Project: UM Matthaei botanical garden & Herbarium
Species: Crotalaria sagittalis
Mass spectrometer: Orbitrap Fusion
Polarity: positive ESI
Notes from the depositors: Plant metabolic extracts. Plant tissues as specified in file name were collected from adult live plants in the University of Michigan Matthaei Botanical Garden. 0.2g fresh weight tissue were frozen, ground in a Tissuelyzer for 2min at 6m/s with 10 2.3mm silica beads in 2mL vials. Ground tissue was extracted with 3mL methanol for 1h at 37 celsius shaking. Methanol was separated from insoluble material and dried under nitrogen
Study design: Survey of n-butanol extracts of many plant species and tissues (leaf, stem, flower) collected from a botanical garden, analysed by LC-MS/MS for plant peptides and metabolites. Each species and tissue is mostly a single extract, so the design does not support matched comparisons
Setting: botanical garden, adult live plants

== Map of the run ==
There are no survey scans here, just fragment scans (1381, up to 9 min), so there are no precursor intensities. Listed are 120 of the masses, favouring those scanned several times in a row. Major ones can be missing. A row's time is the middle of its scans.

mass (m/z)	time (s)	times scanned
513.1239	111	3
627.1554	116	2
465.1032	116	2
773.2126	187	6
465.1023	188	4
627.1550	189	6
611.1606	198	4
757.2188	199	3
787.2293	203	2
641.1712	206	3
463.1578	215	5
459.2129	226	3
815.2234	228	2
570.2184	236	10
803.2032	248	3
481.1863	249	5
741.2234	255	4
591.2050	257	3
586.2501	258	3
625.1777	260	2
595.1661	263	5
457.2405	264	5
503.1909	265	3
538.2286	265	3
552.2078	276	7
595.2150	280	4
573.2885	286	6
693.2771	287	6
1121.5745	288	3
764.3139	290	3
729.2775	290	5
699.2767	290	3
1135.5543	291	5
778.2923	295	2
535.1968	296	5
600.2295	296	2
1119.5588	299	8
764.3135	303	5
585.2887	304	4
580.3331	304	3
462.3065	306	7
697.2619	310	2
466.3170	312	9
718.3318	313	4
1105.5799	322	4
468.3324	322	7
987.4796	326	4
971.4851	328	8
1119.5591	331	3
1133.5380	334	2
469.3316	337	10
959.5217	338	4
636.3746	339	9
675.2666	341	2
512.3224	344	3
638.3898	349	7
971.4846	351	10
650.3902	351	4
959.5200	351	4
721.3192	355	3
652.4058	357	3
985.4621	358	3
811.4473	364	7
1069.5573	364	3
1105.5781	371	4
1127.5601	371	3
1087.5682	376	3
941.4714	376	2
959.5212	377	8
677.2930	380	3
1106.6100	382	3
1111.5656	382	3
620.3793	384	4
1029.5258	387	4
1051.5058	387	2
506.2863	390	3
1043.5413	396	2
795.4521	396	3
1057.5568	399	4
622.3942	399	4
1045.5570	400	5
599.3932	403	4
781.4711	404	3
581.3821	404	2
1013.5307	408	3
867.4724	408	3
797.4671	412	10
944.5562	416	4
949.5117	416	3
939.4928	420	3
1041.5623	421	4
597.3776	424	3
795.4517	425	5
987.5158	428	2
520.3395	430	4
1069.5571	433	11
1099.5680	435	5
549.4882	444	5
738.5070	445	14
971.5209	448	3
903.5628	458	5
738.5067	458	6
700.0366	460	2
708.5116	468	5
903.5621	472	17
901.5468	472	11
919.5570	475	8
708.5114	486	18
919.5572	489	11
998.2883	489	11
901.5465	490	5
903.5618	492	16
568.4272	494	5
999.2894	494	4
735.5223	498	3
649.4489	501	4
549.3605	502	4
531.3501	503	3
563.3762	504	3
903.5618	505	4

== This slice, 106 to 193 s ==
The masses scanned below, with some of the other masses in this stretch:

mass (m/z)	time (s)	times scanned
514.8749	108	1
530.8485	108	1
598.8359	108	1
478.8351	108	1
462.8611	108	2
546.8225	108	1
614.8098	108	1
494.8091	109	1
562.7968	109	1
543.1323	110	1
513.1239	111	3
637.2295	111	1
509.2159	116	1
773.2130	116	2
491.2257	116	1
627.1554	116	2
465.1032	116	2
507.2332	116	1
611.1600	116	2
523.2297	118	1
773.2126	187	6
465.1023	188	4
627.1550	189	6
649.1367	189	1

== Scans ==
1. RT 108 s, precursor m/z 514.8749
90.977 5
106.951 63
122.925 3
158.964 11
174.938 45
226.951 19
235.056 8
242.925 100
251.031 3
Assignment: Reads as inorganic or metal-containing ion.

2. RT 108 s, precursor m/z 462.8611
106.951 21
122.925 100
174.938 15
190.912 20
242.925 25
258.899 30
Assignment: Reads as inorganic or metal-containing ion.

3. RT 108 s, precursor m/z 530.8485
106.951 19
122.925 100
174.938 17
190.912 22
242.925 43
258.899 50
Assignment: Reads as inorganic or metal-containing ion.

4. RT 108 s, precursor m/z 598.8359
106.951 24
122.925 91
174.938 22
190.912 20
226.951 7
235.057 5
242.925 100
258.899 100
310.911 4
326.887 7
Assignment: Reads as inorganic or metal-containing ion.

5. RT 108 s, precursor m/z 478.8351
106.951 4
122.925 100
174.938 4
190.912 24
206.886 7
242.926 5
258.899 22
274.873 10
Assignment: Reads as inorganic or metal-containing ion.

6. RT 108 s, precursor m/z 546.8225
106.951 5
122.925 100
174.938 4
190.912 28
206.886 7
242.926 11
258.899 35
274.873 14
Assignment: Reads as inorganic or metal-containing ion.

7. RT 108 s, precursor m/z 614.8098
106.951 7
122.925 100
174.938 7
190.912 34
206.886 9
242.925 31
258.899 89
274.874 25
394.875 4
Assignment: Reads as inorganic or metal-containing ion.

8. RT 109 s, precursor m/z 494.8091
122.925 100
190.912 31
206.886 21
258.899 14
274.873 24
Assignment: Reads as inorganic or metal-containing ion.

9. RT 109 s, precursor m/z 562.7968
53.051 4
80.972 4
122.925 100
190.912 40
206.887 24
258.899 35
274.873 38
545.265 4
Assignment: Reads as inorganic or metal-containing ion.

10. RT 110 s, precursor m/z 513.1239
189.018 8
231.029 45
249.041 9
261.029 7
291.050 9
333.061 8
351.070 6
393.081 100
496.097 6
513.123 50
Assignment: Formula candidates: C16H26N4O13P+, score 0.24; C27H21N4O5S+, score 0.09. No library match.

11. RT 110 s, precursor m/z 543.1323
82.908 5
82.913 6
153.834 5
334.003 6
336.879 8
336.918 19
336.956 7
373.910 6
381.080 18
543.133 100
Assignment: Composition C21H28NaO15+; not identified further. This scan alone may not settle the call.

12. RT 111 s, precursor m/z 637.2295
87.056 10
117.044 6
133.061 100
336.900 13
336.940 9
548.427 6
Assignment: Fragments with one fitting formula: 117.044 C7H5N2+, 87.056 C3H7N2O+. No confident formula. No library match.

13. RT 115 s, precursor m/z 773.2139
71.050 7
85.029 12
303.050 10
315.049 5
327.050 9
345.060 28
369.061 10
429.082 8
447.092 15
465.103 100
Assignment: Ion C33H41O21+, likely [M+H]+ of C33H40O21; structure open. Likely class: Flavonoids.
Peak formulas, by exact mass: m/z 71.050 C4H7O+; m/z 85.029 C4H5O2+; m/z 303.050 C15H11O7+; m/z 315.049 C16H11O7+; m/z 327.050 C17H11O7+; m/z 345.060 C17H13O8+; m/z 369.061 C19H13O8+; m/z 429.082 C21H17O10+; m/z 447.092 C21H19O11+; m/z 465.103 C21H21O12+

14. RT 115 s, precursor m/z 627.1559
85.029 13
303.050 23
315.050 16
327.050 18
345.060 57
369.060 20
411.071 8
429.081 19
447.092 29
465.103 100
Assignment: Level 3: related to the [M+H]+ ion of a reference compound, O=c1cc(-c2ccc(O)c(O)c2)oc2c(C3OC(CO)C(O)C(O)C3OC3OC(CO)C(O)C(O)C3O)c(O)cc(O)c12, with +O (+15.9949 Da). So [M+H]+ of C27H30O17. Reads as an extra oxygen (hydroxylated or oxidized form). The scaffold is a hypothesis.
Peak formulas, by exact mass: m/z 85.029 C4H5O2+; m/z 303.050 C15H11O7+; m/z 315.050 C16H11O7+; m/z 327.050 C17H11O7+; m/z 345.060 C17H13O8+; m/z 369.060 C19H13O8+; m/z 429.081 C21H17O10+ (loss of C6H14O7); m/z 447.092 C21H19O11+ (loss of C6H12O6); m/z 465.103 C21H21O12+ (loss of C6H10O5)

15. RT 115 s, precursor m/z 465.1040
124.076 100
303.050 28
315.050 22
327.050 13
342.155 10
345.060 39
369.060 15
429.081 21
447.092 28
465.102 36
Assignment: Composition C21H21O12+; not identified further. Likely class: Flavonoids.
Peak formulas, by exact mass: m/z 303.050 C15H11O7+ (loss of C6H10O5); m/z 315.050 C16H11O7+ (loss of C5H10O5); m/z 327.050 C17H11O7+ (loss of C4H10O5); m/z 345.060 C17H13O8+ (loss of C4H8O4); m/z 369.060 C19H13O8+; m/z 429.081 C21H17O10+ (loss of 2 H2O); m/z 447.092 C21H19O11+ (loss of H2O); m/z 465.102 precursor

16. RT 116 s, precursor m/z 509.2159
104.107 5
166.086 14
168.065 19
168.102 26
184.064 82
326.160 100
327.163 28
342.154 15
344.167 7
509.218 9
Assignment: Formula candidates: C21H37N2O10S+, score 0.16. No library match.

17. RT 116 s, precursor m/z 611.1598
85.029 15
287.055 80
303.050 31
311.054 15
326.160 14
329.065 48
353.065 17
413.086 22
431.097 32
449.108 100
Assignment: [M+H]+ of C27H30O16; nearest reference O=c1cc(-c2ccc(O)c(O)c2)oc2c(C3OC(CO)C(O)C(O)C3OC3OC(CO)C(O)C(O)C3O)c(O)cc(O)c12, or a close isomer. Class: Phenylpropanoids and polyketides > Flavonoids.
Peak formulas, by exact mass: m/z 85.029 C4H5O2+; m/z 287.055 C15H11O6+; m/z 303.050 C15H11O7+; m/z 311.054 C17H11O6+; m/z 329.065 C17H13O7+; m/z 353.065 C19H13O7+; m/z 413.086 C21H17O9+ (loss of C6H14O7); m/z 431.097 C21H19O10+ (loss of C6H12O6); m/z 449.108 C21H21O11+ (loss of C6H10O5)

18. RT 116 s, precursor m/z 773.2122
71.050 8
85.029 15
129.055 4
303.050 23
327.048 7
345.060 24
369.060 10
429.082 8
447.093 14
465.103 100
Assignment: Ion C33H41O21+, likely [M+H]+ of C33H40O21; structure open. Likely class: Flavonoids.
Peak formulas, by exact mass: m/z 71.050 C4H7O+; m/z 85.029 C4H5O2+; m/z 129.055 C6H9O3+; m/z 303.050 C15H11O7+; m/z 327.048 C17H11O7+; m/z 345.060 C17H13O8+; m/z 369.060 C19H13O8+; m/z 429.082 C21H17O10+; m/z 447.093 C21H19O11+; m/z 465.103 C21H21O12+

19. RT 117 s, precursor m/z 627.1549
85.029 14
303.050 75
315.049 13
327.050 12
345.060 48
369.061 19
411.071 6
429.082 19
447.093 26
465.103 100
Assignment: Ion C27H31O17+, likely [M+H]+ of C27H30O17; structure open. Likely class: Flavonoids.
Peak formulas, by exact mass: m/z 85.029 C4H5O2+; m/z 303.050 C15H11O7+; m/z 315.049 C16H11O7+; m/z 327.050 C17H11O7+; m/z 345.060 C17H13O8+; m/z 369.061 C19H13O8+; m/z 429.082 C21H17O10+ (loss of C6H14O7); m/z 447.093 C21H19O11+ (loss of C6H12O6); m/z 465.103 C21H21O12+ (loss of C6H10O5)

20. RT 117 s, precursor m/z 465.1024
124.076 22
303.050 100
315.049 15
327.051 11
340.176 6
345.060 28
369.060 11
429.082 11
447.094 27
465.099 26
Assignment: Composition C21H21O12+; not identified further. Likely class: Flavonoids.
Peak formulas, by exact mass: m/z 303.050 C15H11O7+ (loss of C6H10O5); m/z 315.049 C16H11O7+ (loss of C5H10O5); m/z 327.051 C17H11O7+ (loss of C4H10O5); m/z 345.060 C17H13O8+ (loss of C4H8O4); m/z 369.060 C19H13O8+; m/z 429.082 C21H17O10+ (loss of 2 H2O); m/z 447.094 C21H19O11+ (loss of H2O); m/z 465.099 precursor

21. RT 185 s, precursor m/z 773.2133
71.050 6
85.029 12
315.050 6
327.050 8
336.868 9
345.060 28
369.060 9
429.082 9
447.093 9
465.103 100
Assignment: Ion C33H41O21+, likely [M+H]+ of C33H40O21; structure open. Likely class: Flavonoids.
Peak formulas, by exact mass: m/z 71.050 C4H7O+; m/z 85.029 C4H5O2+; m/z 315.050 C16H11O7+; m/z 327.050 C17H11O7+; m/z 345.060 C17H13O8+; m/z 369.060 C19H13O8+; m/z 429.082 C21H17O10+; m/z 447.093 C21H19O11+; m/z 465.103 C21H21O12+

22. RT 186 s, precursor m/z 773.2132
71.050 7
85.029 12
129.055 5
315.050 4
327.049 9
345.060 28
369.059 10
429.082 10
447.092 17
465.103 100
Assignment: Ion C33H41O21+, likely [M+H]+ of C33H40O21; structure open. Likely class: Flavonoids.
Peak formulas, by exact mass: m/z 71.050 C4H7O+; m/z 85.029 C4H5O2+; m/z 129.055 C6H9O3+; m/z 315.050 C16H11O7+; m/z 327.049 C17H11O7+; m/z 345.060 C17H13O8+; m/z 429.082 C21H17O10+; m/z 447.092 C21H19O11+; m/z 465.103 C21H21O12+

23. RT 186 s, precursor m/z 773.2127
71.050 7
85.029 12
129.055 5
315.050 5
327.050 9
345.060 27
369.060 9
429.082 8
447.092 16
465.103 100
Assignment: Ion C33H41O21+, likely [M+H]+ of C33H40O21; structure open. Likely class: Flavonoids.
Peak formulas, by exact mass: m/z 71.050 C4H7O+; m/z 85.029 C4H5O2+; m/z 129.055 C6H9O3+; m/z 315.050 C16H11O7+; m/z 327.050 C17H11O7+; m/z 345.060 C17H13O8+; m/z 369.060 C19H13O8+; m/z 429.082 C21H17O10+; m/z 447.092 C21H19O11+; m/z 465.103 C21H21O12+

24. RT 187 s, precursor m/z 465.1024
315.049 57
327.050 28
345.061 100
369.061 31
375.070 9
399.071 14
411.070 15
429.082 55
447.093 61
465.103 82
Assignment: Composition C21H21O12+; not identified further. Likely class: Flavonoids.
Peak formulas, by exact mass: m/z 315.049 C16H11O7+ (loss of C5H10O5); m/z 327.050 C17H11O7+ (loss of C4H10O5); m/z 345.061 C17H13O8+ (loss of C4H8O4); m/z 369.061 C19H13O8+; m/z 375.070 C18H15O9+ (loss of C3H6O3); m/z 399.071 C20H15O9+; m/z 411.070 C21H15O9+ (loss of 3 H2O); m/z 429.082 C21H17O10+ (loss of 2 H2O); m/z 447.093 C21H19O11+ (loss of H2O); m/z 465.103 precursor

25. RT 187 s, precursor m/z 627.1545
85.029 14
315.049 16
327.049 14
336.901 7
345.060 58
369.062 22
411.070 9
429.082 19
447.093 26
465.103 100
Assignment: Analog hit: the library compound | O=c1cc(-c2ccc(O)c(O)c2)oc2c(C3OC(CO)C(O)C(O)C3OC3OC(CO)C(O)C(O)C3O)c(O)cc(O)c12 | [M+H]+ | delta +15.9949 | +O. Formula C27H30O17, [M+H]+. Most simply an extra oxygen (hydroxylated or oxidized form), position undetermined. The link is tentative.
Peak formulas, by exact mass: m/z 85.029 C4H5O2+; m/z 315.049 C16H11O7+; m/z 327.049 C17H11O7+; m/z 345.060 C17H13O8+; m/z 369.062 C19H13O8+; m/z 429.082 C21H17O10+ (loss of C6H14O7); m/z 447.093 C21H19O11+ (loss of C6H12O6); m/z 465.103 C21H21O12+ (loss of C6H10O5)

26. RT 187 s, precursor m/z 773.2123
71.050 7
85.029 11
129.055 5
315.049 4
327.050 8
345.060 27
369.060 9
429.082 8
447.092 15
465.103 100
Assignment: Ion C33H41O21+, likely [M+H]+ of C33H40O21; structure open. Likely class: Flavonoids.
Peak formulas, by exact mass: m/z 71.050 C4H7O+; m/z 85.029 C4H5O2+; m/z 129.055 C6H9O3+; m/z 315.049 C16H11O7+; m/z 327.050 C17H11O7+; m/z 345.060 C17H13O8+; m/z 369.060 C19H13O8+; m/z 429.082 C21H17O10+; m/z 447.092 C21H19O11+; m/z 465.103 C21H21O12+

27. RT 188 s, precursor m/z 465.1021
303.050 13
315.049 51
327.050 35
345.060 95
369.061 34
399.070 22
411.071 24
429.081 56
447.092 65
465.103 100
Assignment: Composition C21H21O12+; not identified further. Likely class: Flavonoids.
Peak formulas, by exact mass: m/z 303.050 C15H11O7+ (loss of C6H10O5); m/z 315.049 C16H11O7+ (loss of C5H10O5); m/z 327.050 C17H11O7+ (loss of C4H10O5); m/z 345.060 C17H13O8+ (loss of C4H8O4); m/z 369.061 C19H13O8+; m/z 399.070 C20H15O9+; m/z 411.071 C21H15O9+ (loss of 3 H2O); m/z 429.081 C21H17O10+ (loss of 2 H2O); m/z 447.092 C21H19O11+ (loss of H2O); m/z 465.103 precursor

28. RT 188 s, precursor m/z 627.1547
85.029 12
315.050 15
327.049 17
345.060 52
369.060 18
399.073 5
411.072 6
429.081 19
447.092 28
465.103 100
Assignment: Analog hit: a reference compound | O=c1cc(-c2ccc(O)c(O)c2)oc2c(C3OC(CO)C(O)C(O)C3OC3OC(CO)C(O)C(O)C3O)c(O)cc(O)c12 | [M+H]+ | delta +15.9949 | +O. Ion C27H31O17+, neutral C27H30O17. Likely change: an extra oxygen (hydroxylated or oxidized form). The link is tentative.
Peak formulas, by exact mass: m/z 85.029 C4H5O2+; m/z 315.050 C16H11O7+; m/z 327.049 C17H11O7+; m/z 345.060 C17H13O8+; m/z 369.060 C19H13O8+; m/z 399.073 C20H15O9+; m/z 429.081 C21H17O10+ (loss of C6H14O7); m/z 447.092 C21H19O11+ (loss of C6H12O6); m/z 465.103 C21H21O12+ (loss of C6H10O5)

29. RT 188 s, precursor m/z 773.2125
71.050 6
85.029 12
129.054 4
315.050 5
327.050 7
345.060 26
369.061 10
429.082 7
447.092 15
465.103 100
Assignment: Ion C33H41O21+, likely [M+H]+ of C33H40O21; structure open. Likely class: Flavonoids.
Peak formulas, by exact mass: m/z 71.050 C4H7O+; m/z 85.029 C4H5O2+; m/z 129.054 C6H9O3+; m/z 315.050 C16H11O7+; m/z 327.050 C17H11O7+; m/z 345.060 C17H13O8+; m/z 369.061 C19H13O8+; m/z 429.082 C21H17O10+; m/z 447.092 C21H19O11+; m/z 465.103 C21H21O12+

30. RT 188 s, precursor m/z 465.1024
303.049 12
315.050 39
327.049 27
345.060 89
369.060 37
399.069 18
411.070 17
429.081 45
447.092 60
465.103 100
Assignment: Composition C21H21O12+; not identified further. Likely class: Flavonoids.
Peak formulas, by exact mass: m/z 303.049 C15H11O7+ (loss of C6H10O5); m/z 315.050 C16H11O7+ (loss of C5H10O5); m/z 327.049 C17H11O7+ (loss of C4H10O5); m/z 345.060 C17H13O8+ (loss of C4H8O4); m/z 369.060 C19H13O8+; m/z 411.070 C21H15O9+ (loss of 3 H2O); m/z 429.081 C21H17O10+ (loss of 2 H2O); m/z 447.092 C21H19O11+ (loss of H2O); m/z 465.103 precursor

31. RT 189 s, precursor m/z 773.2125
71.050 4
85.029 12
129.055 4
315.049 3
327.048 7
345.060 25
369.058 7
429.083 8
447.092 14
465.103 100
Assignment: Ion C33H41O21+, likely [M+H]+ of C33H40O21; structure open. Likely class: Flavonoids.
Peak formulas, by exact mass: m/z 71.050 C4H7O+; m/z 85.029 C4H5O2+; m/z 129.055 C6H9O3+; m/z 345.060 C17H13O8+; m/z 429.083 C21H17O10+; m/z 447.092 C21H19O11+; m/z 465.103 C21H21O12+

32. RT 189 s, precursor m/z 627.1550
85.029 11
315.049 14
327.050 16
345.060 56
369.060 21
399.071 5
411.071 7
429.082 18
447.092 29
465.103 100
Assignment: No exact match. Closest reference: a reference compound, O=c1cc(-c2ccc(O)c(O)c2)oc2c(C3OC(CO)C(O)C(O)C3OC3OC(CO)C(O)C(O)C3O)c(O)cc(O)c12 ([M+H]+ 611.1607), shifted by +15.9949 (+O). Ion C27H31O17+, neutral C27H30O17. Most simply an extra oxygen (hydroxylated or oxidized form), position undetermined. The formula is firmer than the structure.
Peak formulas, by exact mass: m/z 85.029 C4H5O2+; m/z 315.049 C16H11O7+; m/z 327.050 C17H11O7+; m/z 345.060 C17H13O8+; m/z 369.060 C19H13O8+; m/z 399.071 C20H15O9+; m/z 429.082 C21H17O10+ (loss of C6H14O7); m/z 447.092 C21H19O11+ (loss of C6H12O6); m/z 465.103 C21H21O12+ (loss of C6H10O5)

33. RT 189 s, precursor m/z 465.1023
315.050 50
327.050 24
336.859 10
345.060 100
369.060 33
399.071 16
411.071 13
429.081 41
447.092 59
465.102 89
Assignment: Composition C21H21O12+; not identified further.
Peak formulas, by exact mass: m/z 315.050 C16H11O7+ (loss of C5H10O5); m/z 327.050 C17H11O7+ (loss of C4H10O5); m/z 345.060 C17H13O8+ (loss of C4H8O4); m/z 369.060 C19H13O8+; m/z 399.071 C20H15O9+; m/z 411.071 C21H15O9+ (loss of 3 H2O); m/z 429.081 C21H17O10+ (loss of 2 H2O); m/z 447.092 C21H19O11+ (loss of H2O); m/z 465.102 precursor

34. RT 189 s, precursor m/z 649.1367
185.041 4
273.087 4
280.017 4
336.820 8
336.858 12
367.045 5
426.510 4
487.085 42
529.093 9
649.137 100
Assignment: Elutes with scan 25, and the two masses fit one molecule, C27H30O17, as [M+H]+ there and [M+Na]+ here. [M+Na]+ of C27H30O17; a weak lead is Quercetin-3,4'-O-di-beta-glucoside, O=c1c(OC2OC(CO)C(O)C(O)C2O)c(-c2ccc(OC3OC(CO)C(O)C(O)C3O)c(O)c2)oc2cc(O)cc(O)c12 or something close to it.
Peak formulas, by exact mass: m/z 185.041 C6H10NaO5+; m/z 487.085 C21H20NaO12+ (loss of C6H10O5); m/z 529.093 C23H22NaO13+ (loss of C4H8O4); m/z 649.137 precursor
Candidates for C27H30O17 [M+Na]+, with the chance of each: Quercetin-3,4'-O-di-beta-glucoside, O=c1c(OC2OC(CO)C(O)C(O)C2O)c(-c2ccc(OC3OC(CO)C(O)C(O)C3O)c(O)c2)oc2cc(O)cc(O)c12: 0.12; Quercetin 7,4'-diglucoside, O=c1c(O)c(-c2ccc(OC3OC(CO)C(O)C(O)C3O)c(O)c2)oc2cc(OC3OC(CO)C(O)C(O)C3O)cc(O)c12: 0.06; q-Gal-glu, O=c1c(OC2OC(CO)C(O)C(O)C2O)c(-c2ccc(O)c(O)c2)oc2cc(OC3OC(CO)C(O)C(O)C3O)cc(O)c12: 0.06; O=c1c(OC2OC(CO)C(O)C(O)C2O)c(-c2ccc(O)c(OC3OC(CO)C(O)C(O)C3O)c2)oc2cc(O)cc(O)c12: 0.03; not listed: 0.73

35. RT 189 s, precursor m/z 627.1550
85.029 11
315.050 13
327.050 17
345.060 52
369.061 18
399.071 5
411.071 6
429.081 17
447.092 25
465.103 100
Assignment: Elutes with scan 34, and together they fit one molecule, C27H30O17, as [M+Na]+ there and [M+H]+ here. The ion is then C27H31O17+.
Peak formulas, by exact mass: m/z 85.029 C4H5O2+; m/z 315.050 C16H11O7+; m/z 327.050 C17H11O7+; m/z 345.060 C17H13O8+; m/z 369.061 C19H13O8+; m/z 399.071 C20H15O9+; m/z 429.081 C21H17O10+ (loss of C6H14O7); m/z 447.092 C21H19O11+ (loss of C6H12O6); m/z 465.103 C21H21O12+ (loss of C6H10O5)

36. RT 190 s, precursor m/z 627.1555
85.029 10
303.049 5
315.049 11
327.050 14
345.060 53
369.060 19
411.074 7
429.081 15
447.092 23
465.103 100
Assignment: Appears at about the same time as scan 34, and the two masses fit one molecule, C27H30O17, as [M+Na]+ there and [M+H]+ here. The ion is then C27H31O17+.
Peak formulas, by exact mass: m/z 85.029 C4H5O2+; m/z 303.049 C15H11O7+; m/z 315.049 C16H11O7+; m/z 327.050 C17H11O7+; m/z 345.060 C17H13O8+; m/z 369.060 C19H13O8+; m/z 429.081 C21H17O10+ (loss of C6H14O7); m/z 447.092 C21H19O11+ (loss of C6H12O6); m/z 465.103 C21H21O12+ (loss of C6H10O5)

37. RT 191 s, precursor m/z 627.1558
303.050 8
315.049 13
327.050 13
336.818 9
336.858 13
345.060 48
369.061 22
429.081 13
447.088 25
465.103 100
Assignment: Appears at about the same time as scan 34, and the two masses fit one molecule, C27H30O17, as [M+Na]+ there and [M+H]+ here. That would make the ion C27H31O17+.
Peak formulas, by exact mass: m/z 303.050 C15H11O7+; m/z 315.049 C16H11O7+; m/z 327.050 C17H11O7+; m/z 345.060 C17H13O8+; m/z 369.061 C19H13O8+; m/z 429.081 C21H17O10+ (loss of C6H14O7); m/z 465.103 C21H21O12+ (loss of C6H10O5)

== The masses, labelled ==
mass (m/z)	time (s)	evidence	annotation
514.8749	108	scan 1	probably an inorganic or metal-containing ion
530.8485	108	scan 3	probably an inorganic or metal-containing ion
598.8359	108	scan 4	probably an inorganic or metal-containing ion
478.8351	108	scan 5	probably an inorganic or metal-containing ion
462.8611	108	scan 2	probably an inorganic or metal-containing ion
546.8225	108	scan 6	probably an inorganic or metal-containing ion
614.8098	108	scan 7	probably an inorganic or metal-containing ion
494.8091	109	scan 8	probably an inorganic or metal-containing ion
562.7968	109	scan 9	probably an inorganic or metal-containing ion
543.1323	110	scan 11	probably C21H28NaO15+
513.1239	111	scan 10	unassigned
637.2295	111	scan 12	unassigned
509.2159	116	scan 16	unassigned
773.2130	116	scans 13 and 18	probably C33H40O21 [M+H]+
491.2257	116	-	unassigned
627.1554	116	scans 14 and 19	probably C27H30O17 [M+H]+
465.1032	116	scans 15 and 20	C21H21O12+
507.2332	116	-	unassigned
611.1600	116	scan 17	tentatively O=c1cc(-c2ccc(O)c(O)c2)oc2c(C3OC(CO)C(O)C(O)C3OC3OC(CO)C(O)C(O)C3O)c(O)cc(O)c12 or an isomer, C27H30O16 [M+H]+
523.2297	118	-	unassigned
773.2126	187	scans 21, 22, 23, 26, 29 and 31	probably C33H40O21 [M+H]+
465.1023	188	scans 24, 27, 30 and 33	C21H21O12+
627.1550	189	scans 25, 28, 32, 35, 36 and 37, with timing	probably [M+H]+ of the molecule that gives 649.1367 (tentatively Quercetin-3,4'-O-di-beta-glucoside or an isomer)
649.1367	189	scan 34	tentatively Quercetin-3,4'-O-di-beta-glucoside or an isomer, C27H30O17 [M+Na]+

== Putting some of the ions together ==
- At 189 s, 2 masses probably come from one molecule, tentatively Quercetin-3,4'-O-di-beta-glucoside or an isomer (C27H30O17): 649.1367 [M+Na]+ and 627.1550 [M+H]+.